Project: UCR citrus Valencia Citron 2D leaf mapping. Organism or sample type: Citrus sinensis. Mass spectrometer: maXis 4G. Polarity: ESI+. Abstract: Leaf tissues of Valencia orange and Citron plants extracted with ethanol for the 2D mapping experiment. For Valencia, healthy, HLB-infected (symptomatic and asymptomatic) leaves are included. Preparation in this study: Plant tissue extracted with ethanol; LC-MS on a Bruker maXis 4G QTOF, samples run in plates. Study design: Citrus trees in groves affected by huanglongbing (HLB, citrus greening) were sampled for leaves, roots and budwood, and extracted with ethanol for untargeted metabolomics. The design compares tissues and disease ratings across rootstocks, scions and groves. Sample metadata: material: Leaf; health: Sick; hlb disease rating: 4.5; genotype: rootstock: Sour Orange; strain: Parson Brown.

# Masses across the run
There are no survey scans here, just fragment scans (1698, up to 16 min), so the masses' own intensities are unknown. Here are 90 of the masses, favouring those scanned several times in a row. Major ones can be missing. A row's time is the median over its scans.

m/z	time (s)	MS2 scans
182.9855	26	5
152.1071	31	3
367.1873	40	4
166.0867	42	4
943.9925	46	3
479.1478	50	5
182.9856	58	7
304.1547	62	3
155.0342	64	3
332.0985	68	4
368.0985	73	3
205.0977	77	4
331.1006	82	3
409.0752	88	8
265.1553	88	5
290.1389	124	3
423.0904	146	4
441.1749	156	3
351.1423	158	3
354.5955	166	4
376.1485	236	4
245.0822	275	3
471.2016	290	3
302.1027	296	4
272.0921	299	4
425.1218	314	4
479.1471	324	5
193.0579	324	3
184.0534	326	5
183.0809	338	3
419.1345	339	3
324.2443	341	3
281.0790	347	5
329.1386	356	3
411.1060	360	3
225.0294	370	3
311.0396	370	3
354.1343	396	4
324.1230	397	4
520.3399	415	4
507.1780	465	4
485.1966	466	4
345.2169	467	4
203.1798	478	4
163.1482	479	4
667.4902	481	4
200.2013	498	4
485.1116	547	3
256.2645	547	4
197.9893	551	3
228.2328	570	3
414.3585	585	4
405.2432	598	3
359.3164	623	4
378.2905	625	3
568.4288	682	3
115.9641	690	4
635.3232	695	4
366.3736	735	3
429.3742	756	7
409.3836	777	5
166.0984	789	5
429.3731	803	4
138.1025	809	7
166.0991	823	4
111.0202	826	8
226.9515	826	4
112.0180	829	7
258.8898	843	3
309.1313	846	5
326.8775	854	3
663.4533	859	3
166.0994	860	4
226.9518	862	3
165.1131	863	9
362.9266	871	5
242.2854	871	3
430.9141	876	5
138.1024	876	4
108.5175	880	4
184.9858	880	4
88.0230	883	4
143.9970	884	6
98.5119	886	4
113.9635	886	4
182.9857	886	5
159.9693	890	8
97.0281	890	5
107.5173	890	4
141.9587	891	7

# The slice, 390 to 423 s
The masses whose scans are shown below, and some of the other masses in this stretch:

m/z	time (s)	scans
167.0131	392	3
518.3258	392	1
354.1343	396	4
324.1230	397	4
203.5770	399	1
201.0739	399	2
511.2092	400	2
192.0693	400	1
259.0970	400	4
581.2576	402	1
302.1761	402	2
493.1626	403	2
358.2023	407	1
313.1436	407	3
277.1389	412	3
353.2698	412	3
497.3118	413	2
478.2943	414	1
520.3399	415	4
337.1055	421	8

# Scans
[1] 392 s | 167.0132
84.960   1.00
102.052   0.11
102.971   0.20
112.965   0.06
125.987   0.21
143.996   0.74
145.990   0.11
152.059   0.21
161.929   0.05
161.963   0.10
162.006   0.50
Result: Reads as inorganic or metal-containing ion.

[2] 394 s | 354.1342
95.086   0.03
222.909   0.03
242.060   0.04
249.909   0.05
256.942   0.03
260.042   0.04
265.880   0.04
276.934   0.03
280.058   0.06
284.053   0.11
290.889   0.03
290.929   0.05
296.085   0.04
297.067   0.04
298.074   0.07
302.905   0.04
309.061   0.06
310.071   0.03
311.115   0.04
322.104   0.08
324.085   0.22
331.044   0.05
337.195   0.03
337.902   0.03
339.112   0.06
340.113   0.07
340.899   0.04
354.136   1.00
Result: Ion formula probably C20H20NO5+.

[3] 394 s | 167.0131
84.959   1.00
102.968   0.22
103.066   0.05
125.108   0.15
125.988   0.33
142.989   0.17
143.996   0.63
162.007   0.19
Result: Reads as inorganic or metal-containing ion.

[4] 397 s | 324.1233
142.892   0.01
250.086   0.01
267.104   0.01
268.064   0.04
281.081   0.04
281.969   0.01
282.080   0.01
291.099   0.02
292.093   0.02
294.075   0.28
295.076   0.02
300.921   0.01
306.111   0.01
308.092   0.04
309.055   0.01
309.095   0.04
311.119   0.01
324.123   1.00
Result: Composition C19H18NO4+; not identified further. A better scan would help confirm this.
Annotated peaks:
  m/z 281.081 C17H13O4+ (C2H5N lost)
  m/z 294.075 C17H12NO4+ (C2H6 lost)
  m/z 308.092 C18H14NO4+ (CH4 lost)
  m/z 324.123 precursor

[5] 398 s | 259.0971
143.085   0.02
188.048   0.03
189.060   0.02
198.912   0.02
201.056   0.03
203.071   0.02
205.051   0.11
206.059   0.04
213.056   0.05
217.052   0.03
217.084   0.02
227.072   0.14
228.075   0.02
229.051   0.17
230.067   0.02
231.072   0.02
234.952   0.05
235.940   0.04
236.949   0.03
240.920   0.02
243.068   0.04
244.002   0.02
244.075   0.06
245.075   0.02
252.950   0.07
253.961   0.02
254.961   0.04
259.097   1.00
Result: Composition C15H15O4+; not identified further.

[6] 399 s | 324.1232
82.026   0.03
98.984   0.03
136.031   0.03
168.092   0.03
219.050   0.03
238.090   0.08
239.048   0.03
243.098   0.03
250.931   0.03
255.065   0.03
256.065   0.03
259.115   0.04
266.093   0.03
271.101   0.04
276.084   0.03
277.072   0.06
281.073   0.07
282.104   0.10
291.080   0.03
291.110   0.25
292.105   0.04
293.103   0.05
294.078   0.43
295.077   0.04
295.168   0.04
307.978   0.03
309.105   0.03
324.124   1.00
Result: Ion formula probably C19H18NO4+.
Annotated peaks:
  m/z 255.065 C15H11O4+ (C4H7N lost)
  m/z 294.078 C17H12NO4+ (C2H6 lost)
  m/z 324.124 precursor

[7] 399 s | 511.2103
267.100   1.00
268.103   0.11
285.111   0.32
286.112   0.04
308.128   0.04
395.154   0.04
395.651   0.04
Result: Ion formula probably C30H32NaO6+.

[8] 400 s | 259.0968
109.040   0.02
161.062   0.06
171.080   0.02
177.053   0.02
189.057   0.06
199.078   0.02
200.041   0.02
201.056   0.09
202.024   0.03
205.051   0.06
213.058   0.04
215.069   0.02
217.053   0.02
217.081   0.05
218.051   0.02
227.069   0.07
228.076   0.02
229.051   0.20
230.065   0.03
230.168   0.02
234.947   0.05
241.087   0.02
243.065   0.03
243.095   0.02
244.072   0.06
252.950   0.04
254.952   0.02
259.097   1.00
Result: Composition C15H15O4+; not identified further. A better scan would help confirm this.

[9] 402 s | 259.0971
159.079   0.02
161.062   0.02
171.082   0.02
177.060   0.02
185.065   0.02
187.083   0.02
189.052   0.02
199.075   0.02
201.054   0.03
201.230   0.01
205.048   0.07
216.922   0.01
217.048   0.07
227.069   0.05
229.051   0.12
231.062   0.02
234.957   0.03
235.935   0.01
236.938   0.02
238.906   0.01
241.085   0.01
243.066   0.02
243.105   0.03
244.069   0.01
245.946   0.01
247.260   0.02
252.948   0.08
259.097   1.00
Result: Composition C15H15O4+; not identified further.

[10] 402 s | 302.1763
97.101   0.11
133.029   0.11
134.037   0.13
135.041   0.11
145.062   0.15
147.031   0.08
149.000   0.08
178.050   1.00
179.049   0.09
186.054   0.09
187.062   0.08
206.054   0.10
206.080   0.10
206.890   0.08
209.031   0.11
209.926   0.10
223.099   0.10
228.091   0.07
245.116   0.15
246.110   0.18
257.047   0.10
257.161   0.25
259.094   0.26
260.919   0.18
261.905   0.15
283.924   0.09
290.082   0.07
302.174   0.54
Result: Likely formula C18H23NO3 ([M+H]+, ion C18H24NO3+). A better scan would help confirm this.
Annotated peaks:
  m/z 97.101 C7H13+
  m/z 133.029 C8H5O2+
  m/z 178.050 C9H8NO3+
  m/z 186.054 C11H8NO2+
  m/z 206.080 C11H12NO3+ (C7H12 lost)
  m/z 245.116 C15H17O3+ (C3H7N lost)
  m/z 246.110 C14H16NO3+ (C4H8 lost)
  m/z 302.174 precursor

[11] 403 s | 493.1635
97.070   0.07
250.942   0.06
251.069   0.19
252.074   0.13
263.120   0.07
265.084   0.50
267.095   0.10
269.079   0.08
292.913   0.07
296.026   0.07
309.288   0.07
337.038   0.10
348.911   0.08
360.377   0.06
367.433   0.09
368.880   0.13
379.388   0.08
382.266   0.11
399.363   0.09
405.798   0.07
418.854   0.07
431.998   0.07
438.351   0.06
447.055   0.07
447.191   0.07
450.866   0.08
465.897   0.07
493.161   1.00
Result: Ion formula probably C29H26NaO6+. A better scan would help confirm this.

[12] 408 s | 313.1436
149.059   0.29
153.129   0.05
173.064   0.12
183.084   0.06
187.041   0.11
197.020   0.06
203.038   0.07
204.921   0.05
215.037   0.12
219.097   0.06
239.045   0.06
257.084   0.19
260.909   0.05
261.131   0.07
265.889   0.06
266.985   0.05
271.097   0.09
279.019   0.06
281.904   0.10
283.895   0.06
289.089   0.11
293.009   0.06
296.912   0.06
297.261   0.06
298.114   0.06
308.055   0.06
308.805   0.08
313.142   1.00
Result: Ion formula probably C19H21O4+.

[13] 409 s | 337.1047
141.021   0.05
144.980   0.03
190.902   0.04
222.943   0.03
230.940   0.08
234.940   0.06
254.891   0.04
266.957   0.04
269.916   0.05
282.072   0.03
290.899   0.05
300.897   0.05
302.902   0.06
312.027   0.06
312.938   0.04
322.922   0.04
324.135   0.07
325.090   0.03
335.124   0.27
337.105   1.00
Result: Ion formula probably C20H17O5+. A better scan would help confirm this.

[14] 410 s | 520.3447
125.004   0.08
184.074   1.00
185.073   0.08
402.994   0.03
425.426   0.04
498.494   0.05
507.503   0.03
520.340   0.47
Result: Tentatively the lipid LPC 18:2 (C26H50NO7P, [M+H]+). A better scan would help confirm this.

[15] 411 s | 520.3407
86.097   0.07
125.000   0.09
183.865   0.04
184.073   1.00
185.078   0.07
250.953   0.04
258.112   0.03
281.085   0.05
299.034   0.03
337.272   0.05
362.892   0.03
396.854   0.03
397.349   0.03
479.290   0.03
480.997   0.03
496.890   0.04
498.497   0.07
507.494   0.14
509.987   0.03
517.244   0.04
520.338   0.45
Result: Tentatively the lipid LPC 18:2 (C26H50NO7P, [M+H]+).
Annotated peaks:
  m/z 86.097 C5H12N+
  m/z 125.000 C2H6O4P+
  m/z 184.073 C5H15NO4P+
  m/z 337.272 C21H37O3+
  m/z 520.338 precursor

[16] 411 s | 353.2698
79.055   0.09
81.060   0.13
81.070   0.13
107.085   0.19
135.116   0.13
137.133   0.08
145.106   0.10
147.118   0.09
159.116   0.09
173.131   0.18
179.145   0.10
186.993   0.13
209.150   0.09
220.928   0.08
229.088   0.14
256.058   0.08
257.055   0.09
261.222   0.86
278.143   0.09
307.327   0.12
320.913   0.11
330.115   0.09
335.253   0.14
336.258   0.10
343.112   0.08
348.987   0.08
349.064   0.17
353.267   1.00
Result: Ion formula probably C21H37O4+.
Annotated peaks:
  m/z 79.055 C6H7+
  m/z 81.070 C6H9+
  m/z 107.085 C8H11+
  m/z 135.116 C10H15+
  m/z 137.133 C10H17+
  m/z 159.116 C12H15+
  m/z 173.131 C13H17+
  m/z 179.145 C12H19O+
  m/z 261.222 C18H29O+ (C3H8O3 lost)
  m/z 353.267 precursor

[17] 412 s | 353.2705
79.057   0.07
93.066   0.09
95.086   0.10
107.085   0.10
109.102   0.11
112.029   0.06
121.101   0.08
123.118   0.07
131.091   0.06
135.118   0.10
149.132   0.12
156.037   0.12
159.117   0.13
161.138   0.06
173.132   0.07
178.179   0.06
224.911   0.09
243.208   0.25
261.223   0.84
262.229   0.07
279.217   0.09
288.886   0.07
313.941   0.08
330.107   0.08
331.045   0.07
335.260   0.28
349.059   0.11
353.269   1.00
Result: Tentatively the lipid MG 18:3 (C21H36O4, [M+H]+).
Annotated peaks:
  m/z 95.086 C7H11+
  m/z 107.085 C8H11+
  m/z 109.102 C8H13+
  m/z 121.101 C9H13+
  m/z 135.118 C10H15+
  m/z 149.132 C11H17+
  m/z 159.117 C12H15+
  m/z 173.132 C13H17+
  m/z 261.223 C18H29O+ (C3H8O3 lost)
  m/z 335.260 C21H35O3+ (H2O lost)
  m/z 353.269 precursor

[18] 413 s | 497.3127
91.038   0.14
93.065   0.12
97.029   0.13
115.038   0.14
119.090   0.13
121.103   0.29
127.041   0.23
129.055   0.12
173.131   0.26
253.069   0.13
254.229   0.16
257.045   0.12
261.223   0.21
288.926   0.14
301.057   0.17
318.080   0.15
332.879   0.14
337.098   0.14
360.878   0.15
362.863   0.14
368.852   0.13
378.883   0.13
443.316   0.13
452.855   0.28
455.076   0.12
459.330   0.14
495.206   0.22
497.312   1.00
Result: Ion formula probably C27H45O8+. A better scan would help confirm this. Much of the strong signal is not assigned to this ion.

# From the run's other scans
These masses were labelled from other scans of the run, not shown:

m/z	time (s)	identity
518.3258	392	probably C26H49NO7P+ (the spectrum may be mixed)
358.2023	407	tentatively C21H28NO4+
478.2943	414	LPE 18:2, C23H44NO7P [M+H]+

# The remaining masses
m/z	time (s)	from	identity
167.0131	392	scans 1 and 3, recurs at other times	probably an inorganic or metal-containing ion (perhaps background, or a peak's tail)
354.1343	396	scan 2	tentatively C20H20NO5+
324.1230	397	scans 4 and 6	probably C19H18NO4+
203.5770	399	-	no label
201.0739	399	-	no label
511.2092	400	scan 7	tentatively C30H32NaO6+
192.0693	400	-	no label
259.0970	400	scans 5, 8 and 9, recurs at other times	probably C15H15O4+ (perhaps background, or a peak's tail)
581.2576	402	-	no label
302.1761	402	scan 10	probably C18H23NO3 [M+H]+
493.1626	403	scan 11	tentatively C29H26NaO6+
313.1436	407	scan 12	tentatively C19H21O4+
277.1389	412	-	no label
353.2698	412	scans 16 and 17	tentatively MG 18:3, C21H36O4 [M+H]+
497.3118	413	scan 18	tentatively C27H45O8+ (the spectrum may be mixed)
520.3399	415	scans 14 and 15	tentatively LPC 18:2, C26H50NO7P [M+H]+
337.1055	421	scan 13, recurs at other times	tentatively C20H17O5+ (perhaps background, or a peak's tail)